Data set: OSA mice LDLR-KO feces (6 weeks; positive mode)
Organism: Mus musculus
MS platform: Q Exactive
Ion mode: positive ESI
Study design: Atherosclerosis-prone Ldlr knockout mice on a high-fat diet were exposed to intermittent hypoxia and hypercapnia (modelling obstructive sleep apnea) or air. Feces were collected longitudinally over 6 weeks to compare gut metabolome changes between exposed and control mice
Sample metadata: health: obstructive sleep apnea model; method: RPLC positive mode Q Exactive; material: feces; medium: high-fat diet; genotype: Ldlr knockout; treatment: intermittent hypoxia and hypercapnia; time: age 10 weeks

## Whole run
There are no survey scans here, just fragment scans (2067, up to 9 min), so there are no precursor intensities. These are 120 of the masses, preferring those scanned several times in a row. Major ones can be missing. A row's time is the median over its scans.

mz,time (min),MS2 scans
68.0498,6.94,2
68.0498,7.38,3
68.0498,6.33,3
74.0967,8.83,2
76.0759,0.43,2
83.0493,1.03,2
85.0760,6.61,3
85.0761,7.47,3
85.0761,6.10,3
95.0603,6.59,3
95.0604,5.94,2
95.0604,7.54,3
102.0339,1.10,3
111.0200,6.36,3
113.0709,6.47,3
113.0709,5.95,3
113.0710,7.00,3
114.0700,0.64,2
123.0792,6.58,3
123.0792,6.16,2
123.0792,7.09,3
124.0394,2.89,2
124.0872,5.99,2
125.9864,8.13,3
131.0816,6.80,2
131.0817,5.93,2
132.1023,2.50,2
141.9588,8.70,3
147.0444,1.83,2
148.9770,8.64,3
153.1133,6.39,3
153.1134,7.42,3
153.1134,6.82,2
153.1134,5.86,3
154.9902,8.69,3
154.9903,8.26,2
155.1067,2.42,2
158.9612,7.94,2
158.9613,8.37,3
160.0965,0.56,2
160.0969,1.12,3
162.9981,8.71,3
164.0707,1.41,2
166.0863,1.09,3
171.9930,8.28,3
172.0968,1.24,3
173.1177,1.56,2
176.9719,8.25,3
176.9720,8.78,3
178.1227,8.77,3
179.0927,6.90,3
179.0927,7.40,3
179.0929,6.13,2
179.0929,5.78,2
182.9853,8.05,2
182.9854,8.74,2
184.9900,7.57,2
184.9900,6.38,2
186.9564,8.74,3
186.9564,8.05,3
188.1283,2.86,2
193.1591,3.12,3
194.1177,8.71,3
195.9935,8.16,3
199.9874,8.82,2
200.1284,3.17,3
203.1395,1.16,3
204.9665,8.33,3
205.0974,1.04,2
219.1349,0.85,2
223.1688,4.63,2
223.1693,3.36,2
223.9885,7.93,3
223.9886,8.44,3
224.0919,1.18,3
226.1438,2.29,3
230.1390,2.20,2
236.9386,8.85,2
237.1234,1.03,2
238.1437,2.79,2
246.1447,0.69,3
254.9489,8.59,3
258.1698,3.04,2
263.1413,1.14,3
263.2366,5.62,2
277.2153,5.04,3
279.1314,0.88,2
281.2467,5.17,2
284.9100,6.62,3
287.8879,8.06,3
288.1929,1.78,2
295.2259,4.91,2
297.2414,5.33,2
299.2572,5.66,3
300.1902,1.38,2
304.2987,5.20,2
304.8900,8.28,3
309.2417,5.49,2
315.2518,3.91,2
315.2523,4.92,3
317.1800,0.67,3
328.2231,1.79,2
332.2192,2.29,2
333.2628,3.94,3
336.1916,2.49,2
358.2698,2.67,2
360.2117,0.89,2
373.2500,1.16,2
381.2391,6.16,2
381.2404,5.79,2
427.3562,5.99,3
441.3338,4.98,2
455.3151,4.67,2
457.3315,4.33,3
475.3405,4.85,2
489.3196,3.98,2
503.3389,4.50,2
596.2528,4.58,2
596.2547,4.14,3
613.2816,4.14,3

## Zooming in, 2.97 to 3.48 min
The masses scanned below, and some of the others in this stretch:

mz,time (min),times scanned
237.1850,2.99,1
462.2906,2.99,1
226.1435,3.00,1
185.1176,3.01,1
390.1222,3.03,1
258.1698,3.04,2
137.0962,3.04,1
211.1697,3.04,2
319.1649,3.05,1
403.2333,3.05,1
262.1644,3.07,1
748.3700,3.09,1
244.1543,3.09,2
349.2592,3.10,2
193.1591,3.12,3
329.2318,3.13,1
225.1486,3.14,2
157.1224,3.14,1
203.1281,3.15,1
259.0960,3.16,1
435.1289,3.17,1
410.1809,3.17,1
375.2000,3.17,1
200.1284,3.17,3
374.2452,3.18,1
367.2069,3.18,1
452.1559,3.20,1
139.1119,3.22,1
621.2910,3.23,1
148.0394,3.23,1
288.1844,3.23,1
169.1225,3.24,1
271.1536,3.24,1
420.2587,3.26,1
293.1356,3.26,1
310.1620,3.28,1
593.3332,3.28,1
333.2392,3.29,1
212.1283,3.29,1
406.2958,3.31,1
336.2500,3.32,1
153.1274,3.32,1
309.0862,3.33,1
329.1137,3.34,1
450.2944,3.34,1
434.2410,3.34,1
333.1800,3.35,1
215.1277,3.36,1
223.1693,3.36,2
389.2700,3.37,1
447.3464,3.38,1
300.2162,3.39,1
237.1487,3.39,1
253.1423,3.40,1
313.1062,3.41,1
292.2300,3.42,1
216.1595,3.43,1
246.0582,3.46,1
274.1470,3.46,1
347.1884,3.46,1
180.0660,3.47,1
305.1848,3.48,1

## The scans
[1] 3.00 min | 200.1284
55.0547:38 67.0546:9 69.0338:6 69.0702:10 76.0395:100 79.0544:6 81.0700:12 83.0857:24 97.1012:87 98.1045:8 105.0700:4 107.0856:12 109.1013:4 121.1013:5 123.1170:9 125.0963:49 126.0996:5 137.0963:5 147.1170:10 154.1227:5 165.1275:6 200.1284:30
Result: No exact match. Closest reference: 3-hydroxynonanoyl glycine, CCCCCCC(O)CC(=O)NCC(=O)O ([M+H-H2O]+ 214.1438), shifted by -14.0157 (-CH2). That gives C10H18NO3+. The scaffold is a hypothesis.
Peak assignments:
- 200.1284: C10H18NO3+ precursor
- 154.1227: C9H16NO+ (CH2O2 lost)
- 125.0963: C8H13O+ (C2H5NO2 lost)
- 123.1170: C9H15+ (CH3NO3 lost)
- 109.1013: C8H13+ (C2H5NO3 lost)
- 107.0856: C8H11+ (C2H7NO3 lost)
- 105.0700: C8H9+
- 97.1012: C7H13+
- 83.0857: C6H11+
- 81.0700: C6H9+
- 79.0544: C6H7+
- 76.0395: C2H6NO2+
- 69.0702: C5H9+
- 69.0338: C4H5O+
- 67.0546: C5H7+
- 55.0547: C4H7+

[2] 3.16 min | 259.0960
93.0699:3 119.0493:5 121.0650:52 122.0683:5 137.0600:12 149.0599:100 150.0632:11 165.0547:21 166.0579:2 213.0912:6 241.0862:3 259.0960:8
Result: Ion formula C15H15O4+; adduct and structure open. Estimated probability 1.00. Likely class: Stilbenes.
Peak assignments:
- 259.0960: C15H15O4+ precursor
- 213.0912: C14H13O2+ (CH2O2 lost)
- 165.0547: C9H9O3+ (C6H6O lost)
- 149.0599: C9H9O2+
- 137.0600: C8H9O2+
- 121.0650: C8H9O+
- 119.0493: C8H7O+

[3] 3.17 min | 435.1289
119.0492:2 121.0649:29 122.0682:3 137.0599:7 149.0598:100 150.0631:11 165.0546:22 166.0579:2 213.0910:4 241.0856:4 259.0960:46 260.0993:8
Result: Likely formula C21H22O10 ([M+H]+, ion C21H23O10+). Estimated probability 0.96.
Ranked candidates for C21H22O10 [M+H]+:
- CC(C(=O)c1ccc(OC2OC(C(=O)O)C(O)C(O)C2O)cc1O)c1ccc(O)cc1 (23%)
- not listed (77%)
Peak assignments:
- 259.0960: C15H15O4+
- 165.0546: C9H9O3+
- 149.0598: C9H9O2+
- 137.0599: C8H9O2+
- 121.0649: C8H9O+

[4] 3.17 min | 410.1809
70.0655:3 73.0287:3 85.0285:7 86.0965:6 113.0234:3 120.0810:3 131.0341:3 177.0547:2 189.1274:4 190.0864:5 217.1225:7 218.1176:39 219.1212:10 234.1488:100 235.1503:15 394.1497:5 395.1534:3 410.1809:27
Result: Likely formula C20H27NO8 ([M+H]+, ion C20H28NO8+). Estimated probability 0.71.
Peak assignments:
- 410.1809: C20H28NO8+ precursor
- 394.1497: C19H24NO8+ (CH4 lost)
- 234.1488: C14H20NO2+
- 218.1176: C13H16NO2+
- 217.1225: C14H17O2+
- 190.0864: C11H12NO2+
- 86.0965: C5H12N+
- 85.0285: C4H5O2+

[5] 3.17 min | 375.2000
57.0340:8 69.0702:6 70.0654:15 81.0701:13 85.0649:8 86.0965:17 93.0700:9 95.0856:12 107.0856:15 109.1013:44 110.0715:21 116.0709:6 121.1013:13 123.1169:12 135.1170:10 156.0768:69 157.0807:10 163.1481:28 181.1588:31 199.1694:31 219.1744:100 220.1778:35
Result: Neutral losses: C6H8O6 to 199.1694. By mass alone: 163.1481 C12H19+, 135.1170 C10H15+, 123.1169 C9H15+, 116.0709 C5H10NO2+, 109.1013 C8H13+, 107.0856 C8H11+, 95.0856 C7H11+, 93.0700 C7H9+, 86.0965 C5H12N+, 81.0701 C6H9+, 70.0654 C4H8N+, 69.0702 C5H9+, 57.0340 C3H5O+. No formula scored well. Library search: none.

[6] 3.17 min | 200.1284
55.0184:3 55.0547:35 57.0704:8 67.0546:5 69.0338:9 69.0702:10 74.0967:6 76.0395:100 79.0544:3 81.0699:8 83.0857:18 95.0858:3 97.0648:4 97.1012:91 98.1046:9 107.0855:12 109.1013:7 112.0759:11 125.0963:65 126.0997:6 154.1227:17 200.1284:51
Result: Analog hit: 3-hydroxylauroyl glycine | CCCCCCCCCC(O)CC(=O)NCC(=O)O | [M+H-H2O]+ | delta -56.0626 | -C4H8. Ion formula C10H18NO3+. The formula is firmer than the structure.
Peak assignments:
- 200.1284: C10H18NO3+ precursor
- 154.1227: C9H16NO+ (CH2O2 lost)
- 125.0963: C8H13O+ (C2H5NO2 lost)
- 112.0759: C6H10NO+ (C4H8O2 lost)
- 109.1013: C8H13+ (C2H5NO3 lost)
- 107.0855: C8H11+ (C2H7NO3 lost)
- 97.1012: C7H13+
- 97.0648: C6H9O+
- 95.0858: C7H11+
- 83.0857: C6H11+
- 81.0699: C6H9+
- 79.0544: C6H7+
- 76.0395: C2H6NO2+
- 69.0702: C5H9+
- 69.0338: C4H5O+
- 67.0546: C5H7+
- 57.0704: C4H9+
- 55.0547: C4H7+
- 55.0184: C3H3O+

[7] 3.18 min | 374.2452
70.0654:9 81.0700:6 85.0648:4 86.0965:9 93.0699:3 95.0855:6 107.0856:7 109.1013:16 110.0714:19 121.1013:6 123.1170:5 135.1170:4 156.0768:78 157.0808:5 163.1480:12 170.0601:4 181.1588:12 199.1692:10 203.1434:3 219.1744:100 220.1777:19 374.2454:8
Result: Likely formula C21H31N3O3 ([M+H]+, ion C21H32N3O3+). Estimated probability 0.93. Likely class: Carboxylic acids and derivatives.
Ranked candidates for C21H31N3O3 [M+H]+:
- CC(C)(C)c1cc(CNC(Cc2cnc[nH]2)C(=O)O)cc(C(C)(C)C)c1O (in silico) (20%)
- not listed (80%)
Peak assignments:
- 374.2454: C21H32N3O3+ precursor
- 219.1744: C15H23O+
- 199.1692: C12H23O2+
- 181.1588: C12H21O+
- 170.0601: C11H8NO+
- 163.1480: C12H19+
- 156.0768: C6H10N3O2+
- 123.1170: C9H15+
- 110.0714: C5H8N3+
- 109.1013: C8H13+
- 107.0856: C8H11+
- 95.0855: C7H11+
- 86.0965: C5H12N+
- 81.0700: C6H9+
- 70.0654: C4H8N+

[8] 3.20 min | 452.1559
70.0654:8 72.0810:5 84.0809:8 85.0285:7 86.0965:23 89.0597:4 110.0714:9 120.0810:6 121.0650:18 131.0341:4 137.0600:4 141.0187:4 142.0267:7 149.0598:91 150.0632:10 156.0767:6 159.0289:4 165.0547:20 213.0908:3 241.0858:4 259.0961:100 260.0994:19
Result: Appears at about the same time as scan 3, and together they fit one molecule, C21H22O10, as [M+H]+ there and [M+NH4]+ here. So this ion is probably C21H26NO10+.
Peak assignments:
- 259.0961: C15H15O4+
- 241.0858: C15H13O3+
- 165.0547: C9H9O3+
- 149.0598: C9H9O2+
- 141.0187: C6H5O4+
- 137.0600: C8H9O2+
- 121.0650: C8H9O+
- 89.0597: C4H9O2+
- 85.0285: C4H5O2+

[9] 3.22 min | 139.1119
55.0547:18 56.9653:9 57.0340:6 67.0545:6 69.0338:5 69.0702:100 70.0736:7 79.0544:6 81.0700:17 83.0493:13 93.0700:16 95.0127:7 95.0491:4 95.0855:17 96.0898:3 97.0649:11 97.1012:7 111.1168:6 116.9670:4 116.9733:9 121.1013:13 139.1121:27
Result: Ion formula C9H15O+; adduct and structure open. Estimated probability 1.00.
Peak assignments:
- 139.1121: C9H15O+ precursor
- 111.1168: C8H15+ (CO lost)
- 97.1012: C7H13+ (C2H2O lost)
- 97.0649: C6H9O+ (C3H6 lost)
- 95.0855: C7H11+ (C2H4O lost)
- 95.0491: C6H7O+ (C3H8 lost)
- 93.0700: C7H9+ (C2H6O lost)
- 83.0493: C5H7O+ (C4H8 lost)
- 81.0700: C6H9+ (C3H6O lost)
- 79.0544: C6H7+ (C3H8O lost)
- 69.0702: C5H9+ (C4H6O lost)
- 69.0338: C4H5O+ (C5H10 lost)
- 67.0545: C5H7+ (C4H8O lost)
- 57.0340: C3H5O+ (C6H10 lost)
- 55.0547: C4H7+ (C5H8O lost)

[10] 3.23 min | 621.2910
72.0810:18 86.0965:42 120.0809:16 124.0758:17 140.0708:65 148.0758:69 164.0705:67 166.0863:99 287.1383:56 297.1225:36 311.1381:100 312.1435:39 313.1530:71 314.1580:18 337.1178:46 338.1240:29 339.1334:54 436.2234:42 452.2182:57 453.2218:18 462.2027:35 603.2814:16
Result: Likely formula C33H40N4O8 ([M+H]+, ion C33H41N4O8+). Estimated probability 0.98. Likely class: Tetrapyrroles and derivatives.
Peak assignments:
- 603.2814: C33H39N4O7+ (H2O lost)
- 462.2027: C26H28N3O5+
- 452.2182: C25H30N3O5+
- 436.2234: C25H30N3O4+
- 339.1334: C19H19N2O4+
- 338.1240: C16H20NO7+
- 337.1178: C19H17N2O4+
- 311.1381: C18H19N2O3+
- 297.1225: C17H17N2O3+
- 287.1383: C16H19N2O3+
- 166.0863: C9H12NO2+
- 164.0705: C9H10NO2+
- 148.0758: C9H10NO+
- 140.0708: C7H10NO2+
- 124.0758: C7H10NO+
- 120.0809: C8H10N+
- 86.0965: C5H12N+
- 72.0810: C4H10N+

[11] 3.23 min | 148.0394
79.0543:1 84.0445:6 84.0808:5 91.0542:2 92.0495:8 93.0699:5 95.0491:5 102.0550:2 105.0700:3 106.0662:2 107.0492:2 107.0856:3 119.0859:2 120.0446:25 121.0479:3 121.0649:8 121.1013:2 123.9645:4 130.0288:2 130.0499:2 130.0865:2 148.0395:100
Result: Ion formula C8H6NO2+; adduct and structure open.

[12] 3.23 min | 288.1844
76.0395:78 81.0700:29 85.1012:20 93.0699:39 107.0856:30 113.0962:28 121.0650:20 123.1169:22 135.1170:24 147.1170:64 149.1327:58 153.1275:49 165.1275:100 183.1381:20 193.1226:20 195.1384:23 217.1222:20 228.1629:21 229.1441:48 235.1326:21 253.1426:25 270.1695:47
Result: Neutral losses: C2H4O2 to 228.1629. By mass alone: 149.1327 C11H17+, 135.1170 C10H15+, 123.1169 C9H15+, 107.0856 C8H11+, 93.0699 C7H9+, 85.1012 C6H13+, 81.0700 C6H9+, 76.0395 C2H6NO2+. No formula scored well. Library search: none.

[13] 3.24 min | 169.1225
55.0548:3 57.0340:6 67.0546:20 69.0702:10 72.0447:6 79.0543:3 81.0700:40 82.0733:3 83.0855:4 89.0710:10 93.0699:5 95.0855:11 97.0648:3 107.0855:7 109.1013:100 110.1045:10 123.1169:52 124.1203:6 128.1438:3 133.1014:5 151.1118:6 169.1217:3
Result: Ion formula C10H17O2+; adduct and structure open. Estimated probability 1.00.
Peak assignments:
- 169.1217: C10H17O2+ precursor
- 151.1118: C10H15O+ (H2O lost)
- 133.1014: C10H13+ (2 H2O lost)
- 123.1169: C9H15+ (CH2O2 lost)
- 109.1013: C8H13+ (C2H4O2 lost)
- 107.0855: C8H11+ (C2H6O2 lost)
- 95.0855: C7H11+ (C3H6O2 lost)
- 93.0699: C7H9+ (C3H8O2 lost)
- 81.0700: C6H9+ (C4H8O2 lost)
- 69.0702: C5H9+
- 67.0546: C5H7+
- 57.0340: C3H5O+

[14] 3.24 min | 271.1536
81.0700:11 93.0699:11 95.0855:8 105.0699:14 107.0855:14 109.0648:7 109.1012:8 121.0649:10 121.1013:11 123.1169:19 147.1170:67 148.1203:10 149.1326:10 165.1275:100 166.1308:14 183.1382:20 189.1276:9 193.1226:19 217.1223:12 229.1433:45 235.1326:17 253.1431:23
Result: Likely formula C14H22O5 ([M+H]+, ion C14H23O5+). Estimated probability 0.92.
Peak assignments:
- 253.1431: C14H21O4+ (H2O lost)
- 235.1326: C14H19O3+ (2 H2O lost)
- 229.1433: C12H21O4+ (C2H2O lost)
- 217.1223: C14H17O2+ (3 H2O lost)
- 193.1226: C12H17O2+ (C2H6O3 lost)
- 189.1276: C13H17O+
- 183.1382: C11H19O2+ (C3H4O3 lost)
- 165.1275: C11H17O+
- 149.1326: C11H17+
- 147.1170: C11H15+
- 123.1169: C9H15+
- 121.0649: C8H9O+
- 109.1012: C8H13+
- 109.0648: C7H9O+
- 107.0855: C8H11+
- 105.0699: C8H9+
- 95.0855: C7H11+
- 93.0699: C7H9+
- 81.0700: C6H9+

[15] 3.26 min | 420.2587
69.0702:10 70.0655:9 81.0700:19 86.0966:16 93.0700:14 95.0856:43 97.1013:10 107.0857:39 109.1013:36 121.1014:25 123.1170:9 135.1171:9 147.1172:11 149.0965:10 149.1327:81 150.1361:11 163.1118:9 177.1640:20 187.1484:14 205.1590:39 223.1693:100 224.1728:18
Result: Likely formula C20H34O8 ([M+NH4]+, ion C20H38NO8+). Estimated probability 0.91.
Peak assignments:
- 223.1693: C14H23O2+
- 205.1590: C14H21O+
- 187.1484: C14H19+
- 177.1640: C13H21+
- 163.1118: C11H15O+
- 149.1327: C11H17+
- 149.0965: C10H13O+
- 147.1172: C11H15+
- 135.1171: C10H15+
- 123.1170: C9H15+
- 109.1013: C8H13+
- 107.0857: C8H11+
- 97.1013: C7H13+
- 95.0856: C7H11+
- 93.0700: C7H9+
- 81.0700: C6H9+
- 69.0702: C5H9+

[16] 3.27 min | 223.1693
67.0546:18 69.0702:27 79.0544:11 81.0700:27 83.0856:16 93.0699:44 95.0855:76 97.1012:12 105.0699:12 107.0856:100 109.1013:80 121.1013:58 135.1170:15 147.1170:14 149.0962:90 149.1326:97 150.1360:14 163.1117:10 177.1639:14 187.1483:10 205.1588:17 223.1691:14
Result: Ion formula C14H23O2+; adduct and structure open. Estimated probability 1.00.
Peak assignments:
- 223.1691: C14H23O2+ precursor
- 205.1588: C14H21O+ (H2O lost)
- 187.1483: C14H19+ (2 H2O lost)
- 177.1639: C13H21+ (CH2O2 lost)
- 163.1117: C11H15O+ (C3H8O lost)
- 149.1326: C11H17+ (C3H6O2 lost)
- 149.0962: C10H13O+ (C4H10O lost)
- 147.1170: C11H15+ (C3H8O2 lost)
- 135.1170: C10H15+ (C4H8O2 lost)
- 109.1013: C8H13+
- 107.0856: C8H11+
- 105.0699: C8H9+
- 97.1012: C7H13+
- 95.0855: C7H11+
- 93.0699: C7H9+
- 83.0856: C6H11+
- 81.0700: C6H9+
- 79.0544: C6H7+
- 69.0702: C5H9+
- 67.0546: C5H7+

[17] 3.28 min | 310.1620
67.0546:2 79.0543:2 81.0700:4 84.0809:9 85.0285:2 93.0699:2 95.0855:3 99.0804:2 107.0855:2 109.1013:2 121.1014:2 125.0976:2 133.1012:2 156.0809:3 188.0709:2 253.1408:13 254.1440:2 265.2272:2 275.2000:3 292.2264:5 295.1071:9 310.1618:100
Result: By mass alone: 156.0809 C11H10N+, 133.1012 C10H13+, 109.1013 C8H13+, 107.0855 C8H11+, 95.0855 C7H11+, 93.0699 C7H9+, 85.0285 C4H5O2+, 84.0809 C5H10N+, 81.0700 C6H9+, 79.0543 C6H7+, 67.0546 C5H7+. No formula scored well. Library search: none.

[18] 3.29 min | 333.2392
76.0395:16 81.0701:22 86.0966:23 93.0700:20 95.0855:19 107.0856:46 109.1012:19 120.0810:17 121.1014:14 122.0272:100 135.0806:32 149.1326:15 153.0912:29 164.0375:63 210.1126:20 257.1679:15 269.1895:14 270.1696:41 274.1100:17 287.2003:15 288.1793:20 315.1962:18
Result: By mass alone: 149.1326 C11H17+, 120.0810 C8H10N+, 109.1012 C8H13+, 107.0856 C8H11+, 95.0855 C7H11+, 93.0700 C7H9+, 86.0966 C5H12N+, 81.0701 C6H9+, 76.0395 C2H6NO2+. No formula scored well. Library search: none.

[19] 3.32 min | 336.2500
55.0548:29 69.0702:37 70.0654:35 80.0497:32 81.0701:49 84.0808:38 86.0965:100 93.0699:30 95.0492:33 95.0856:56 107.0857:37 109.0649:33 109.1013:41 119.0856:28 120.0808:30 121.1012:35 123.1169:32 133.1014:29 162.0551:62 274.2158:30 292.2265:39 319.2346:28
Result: By mass alone: 133.1014 C10H13+, 123.1169 C9H15+, 120.0808 C8H10N+, 119.0856 C9H11+, 109.1013 C8H13+, 107.0857 C8H11+, 95.0856 C7H11+, 93.0699 C7H9+, 86.0965 C5H12N+, 84.0808 C5H10N+, 81.0701 C6H9+, 80.0497 C5H6N+, 70.0654 C4H8N+, 69.0702 C5H9+, 55.0548 C4H7+. No formula scored well. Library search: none.

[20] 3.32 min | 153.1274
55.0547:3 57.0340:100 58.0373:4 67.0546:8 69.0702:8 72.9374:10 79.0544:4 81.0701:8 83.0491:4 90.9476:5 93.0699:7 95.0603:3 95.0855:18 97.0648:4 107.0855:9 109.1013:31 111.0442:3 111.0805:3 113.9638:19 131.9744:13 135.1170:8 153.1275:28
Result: Ion formula C10H17O+; adduct and structure open. Estimated probability 1.00.
Peak assignments:
- 153.1275: C10H17O+ precursor
- 135.1170: C10H15+ (H2O lost)
- 109.1013: C8H13+ (C2H4O lost)
- 107.0855: C8H11+ (C2H6O lost)
- 95.0855: C7H11+ (C3H6O lost)
- 93.0699: C7H9+ (C3H8O lost)
- 83.0491: C5H7O+ (C5H10 lost)
- 81.0701: C6H9+ (C4H8O lost)
- 69.0702: C5H9+ (C5H8O lost)
- 67.0546: C5H7+ (C5H10O lost)
- 57.0340: C3H5O+ (C7H12 lost)

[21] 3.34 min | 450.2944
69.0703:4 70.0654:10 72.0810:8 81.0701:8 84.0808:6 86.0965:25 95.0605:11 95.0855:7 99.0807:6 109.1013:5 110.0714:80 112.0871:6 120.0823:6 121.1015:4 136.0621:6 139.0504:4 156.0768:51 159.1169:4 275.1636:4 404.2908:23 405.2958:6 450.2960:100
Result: Best ion formula, uncertain: C24H40N3O5+. Estimated probability 0.58.
Peak assignments:
- 450.2960: C24H40N3O5+ precursor
- 404.2908: C23H38N3O3+ (CH2O2 lost)
- 275.1636: C17H23O3+
- 159.1169: C12H15+
- 156.0768: C6H10N3O2+
- 139.0504: C6H7N2O2+
- 112.0871: C5H10N3+
- 110.0714: C5H8N3+
- 109.1013: C8H13+
- 99.0807: C6H11O+
- 95.0855: C7H11+
- 95.0605: C5H7N2+
- 86.0965: C5H12N+
- 84.0808: C5H10N+
- 81.0701: C6H9+
- 72.0810: C4H10N+
- 70.0654: C4H8N+
- 69.0703: C5H9+

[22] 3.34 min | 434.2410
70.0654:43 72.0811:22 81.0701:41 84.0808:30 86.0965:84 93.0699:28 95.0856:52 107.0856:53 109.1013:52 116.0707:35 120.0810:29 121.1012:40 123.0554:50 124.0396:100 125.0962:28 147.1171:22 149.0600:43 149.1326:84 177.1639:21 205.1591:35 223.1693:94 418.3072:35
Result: By mass alone: 149.1326 C11H17+, 147.1171 C11H15+, 120.0810 C8H10N+, 116.0707 C5H10NO2+, 109.1013 C8H13+, 107.0856 C8H11+, 95.0856 C7H11+, 93.0699 C7H9+, 86.0965 C5H12N+, 84.0808 C5H10N+, 81.0701 C6H9+, 72.0811 C4H10N+, 70.0654 C4H8N+. No formula scored well. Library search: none.

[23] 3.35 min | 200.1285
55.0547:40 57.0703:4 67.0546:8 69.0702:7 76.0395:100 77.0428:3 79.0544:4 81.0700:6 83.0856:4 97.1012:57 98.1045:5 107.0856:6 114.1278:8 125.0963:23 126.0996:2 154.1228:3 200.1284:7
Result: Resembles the [M+H-H2O]+ spectrum of 3-hydroxynonanoyl glycine (CCCCCCC(O)CC(=O)NCC(=O)O, m/z 214.1438); the precursor differs by -CH2. That gives C10H18NO3+. Treat the relationship as a lead only.
Peak assignments:
- 200.1284: C10H18NO3+ precursor
- 154.1228: C9H16NO+ (CH2O2 lost)
- 125.0963: C8H13O+ (C2H5NO2 lost)
- 107.0856: C8H11+ (C2H7NO3 lost)
- 97.1012: C7H13+
- 83.0856: C6H11+
- 81.0700: C6H9+
- 79.0544: C6H7+
- 76.0395: C2H6NO2+
- 69.0702: C5H9+
- 67.0546: C5H7+
- 57.0703: C4H9+
- 55.0547: C4H7+

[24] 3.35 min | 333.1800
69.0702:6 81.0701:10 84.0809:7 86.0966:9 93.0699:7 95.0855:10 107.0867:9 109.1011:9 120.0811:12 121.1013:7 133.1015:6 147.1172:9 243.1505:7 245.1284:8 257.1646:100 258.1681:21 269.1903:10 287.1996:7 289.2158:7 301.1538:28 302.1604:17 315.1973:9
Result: Neutral losses: CH4O to 301.1538. By mass alone: 147.1172 C11H15+, 133.1015 C10H13+, 120.0811 C8H10N+, 109.1011 C8H13+, 107.0867 C8H11+, 95.0855 C7H11+, 93.0699 C7H9+, 86.0966 C5H12N+, 84.0809 C5H10N+, 81.0701 C6H9+, 69.0702 C5H9+. Tentative formulas, best first: C18H25N2O4+ 0.27. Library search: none.

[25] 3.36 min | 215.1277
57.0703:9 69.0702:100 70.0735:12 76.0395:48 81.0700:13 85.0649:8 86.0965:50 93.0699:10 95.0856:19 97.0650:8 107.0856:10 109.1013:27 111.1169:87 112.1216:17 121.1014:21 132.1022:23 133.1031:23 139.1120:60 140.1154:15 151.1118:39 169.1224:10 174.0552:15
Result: Neutral losses: CH2O2 to 169.1224, CH2O2 + H2O to 151.1118, C6H10O4 to 69.0702. By mass alone: 111.1169 C8H15+, 109.1013 C8H13+, 107.0856 C8H11+, 95.0856 C7H11+, 93.0699 C7H9+, 86.0965 C5H12N+, 81.0700 C6H9+, 69.0702 C5H9+, 57.0703 C4H9+. No formula scored well. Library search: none.

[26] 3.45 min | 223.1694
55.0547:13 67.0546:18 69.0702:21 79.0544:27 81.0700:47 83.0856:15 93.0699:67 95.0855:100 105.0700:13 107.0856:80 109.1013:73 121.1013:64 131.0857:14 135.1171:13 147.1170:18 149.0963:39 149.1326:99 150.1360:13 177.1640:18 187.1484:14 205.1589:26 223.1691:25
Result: Ion formula C14H23O2+; adduct and structure open. Estimated probability 1.00.
Peak assignments:
- 223.1691: C14H23O2+ precursor
- 205.1589: C14H21O+ (H2O lost)
- 187.1484: C14H19+ (2 H2O lost)
- 177.1640: C13H21+ (CH2O2 lost)
- 149.1326: C11H17+ (C3H6O2 lost)
- 149.0963: C10H13O+ (C4H10O lost)
- 147.1170: C11H15+ (C3H8O2 lost)
- 135.1171: C10H15+ (C4H8O2 lost)
- 109.1013: C8H13+
- 107.0856: C8H11+
- 105.0700: C8H9+
- 95.0855: C7H11+
- 93.0699: C7H9+
- 83.0856: C6H11+
- 81.0700: C6H9+
- 79.0544: C6H7+
- 69.0702: C5H9+
- 67.0546: C5H7+
- 55.0547: C4H7+

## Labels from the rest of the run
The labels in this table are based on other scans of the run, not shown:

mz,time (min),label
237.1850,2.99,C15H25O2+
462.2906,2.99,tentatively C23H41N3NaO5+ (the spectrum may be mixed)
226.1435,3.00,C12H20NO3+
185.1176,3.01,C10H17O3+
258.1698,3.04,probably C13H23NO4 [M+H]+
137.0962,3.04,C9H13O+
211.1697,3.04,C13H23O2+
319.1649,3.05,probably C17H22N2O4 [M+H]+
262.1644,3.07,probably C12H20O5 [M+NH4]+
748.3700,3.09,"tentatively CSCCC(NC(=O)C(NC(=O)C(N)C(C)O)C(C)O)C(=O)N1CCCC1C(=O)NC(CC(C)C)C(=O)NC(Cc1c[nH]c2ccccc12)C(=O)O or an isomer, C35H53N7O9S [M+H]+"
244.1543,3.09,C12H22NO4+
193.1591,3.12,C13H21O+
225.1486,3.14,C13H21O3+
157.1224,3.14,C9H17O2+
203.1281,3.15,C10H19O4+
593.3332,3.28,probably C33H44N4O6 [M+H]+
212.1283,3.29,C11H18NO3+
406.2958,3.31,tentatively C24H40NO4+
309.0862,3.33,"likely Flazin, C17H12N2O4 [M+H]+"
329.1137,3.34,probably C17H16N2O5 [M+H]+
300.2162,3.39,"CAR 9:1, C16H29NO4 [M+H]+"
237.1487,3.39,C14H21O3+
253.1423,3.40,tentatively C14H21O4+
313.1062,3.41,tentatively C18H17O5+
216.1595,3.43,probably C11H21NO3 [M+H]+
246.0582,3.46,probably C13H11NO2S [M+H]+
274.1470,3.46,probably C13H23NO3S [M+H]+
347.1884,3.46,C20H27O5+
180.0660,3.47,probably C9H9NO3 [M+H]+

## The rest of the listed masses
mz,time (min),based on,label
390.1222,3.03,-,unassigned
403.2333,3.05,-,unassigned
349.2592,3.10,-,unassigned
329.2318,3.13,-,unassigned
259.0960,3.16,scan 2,C15H15O4+
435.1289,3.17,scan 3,probably C21H22O10 [M+H]+
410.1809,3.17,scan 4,probably C20H27NO8 [M+H]+
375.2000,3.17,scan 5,unassigned
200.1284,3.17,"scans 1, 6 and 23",C10H18NO3+
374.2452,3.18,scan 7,probably C21H31N3O3 [M+H]+
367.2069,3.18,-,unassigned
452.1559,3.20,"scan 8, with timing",probably [M+NH4]+ of the molecule that gives 435.1289 (C21H22O10)
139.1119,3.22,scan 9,C9H15O+
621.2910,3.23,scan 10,probably C33H40N4O8 [M+H]+
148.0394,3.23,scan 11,probably C8H6NO2+
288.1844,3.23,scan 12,unassigned
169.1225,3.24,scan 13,C10H17O2+
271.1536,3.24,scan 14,probably C14H22O5 [M+H]+
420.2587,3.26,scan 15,probably C20H34O8 [M+NH4]+
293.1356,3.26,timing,probably [M+Na]+ of the molecule that gives 271.1536 (C14H22O5)
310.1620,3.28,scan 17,unassigned
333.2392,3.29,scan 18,unassigned
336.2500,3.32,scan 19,unassigned
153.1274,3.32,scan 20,C10H17O+
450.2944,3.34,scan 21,tentatively C24H40N3O5+
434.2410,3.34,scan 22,unassigned
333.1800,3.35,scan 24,unassigned
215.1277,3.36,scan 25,unassigned
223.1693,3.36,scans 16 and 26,C14H23O2+
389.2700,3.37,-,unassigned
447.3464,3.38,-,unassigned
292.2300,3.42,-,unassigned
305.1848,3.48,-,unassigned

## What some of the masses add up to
- At 3.17 min, 2 masses probably come from one molecule, C21H22O10: 435.1289 [M+H]+ and 452.1559 [M+NH4]+.
- At 3.24 min, 2 masses probably come from one molecule, C14H22O5: 271.1536 [M+H]+ and 293.1356 [M+Na]+.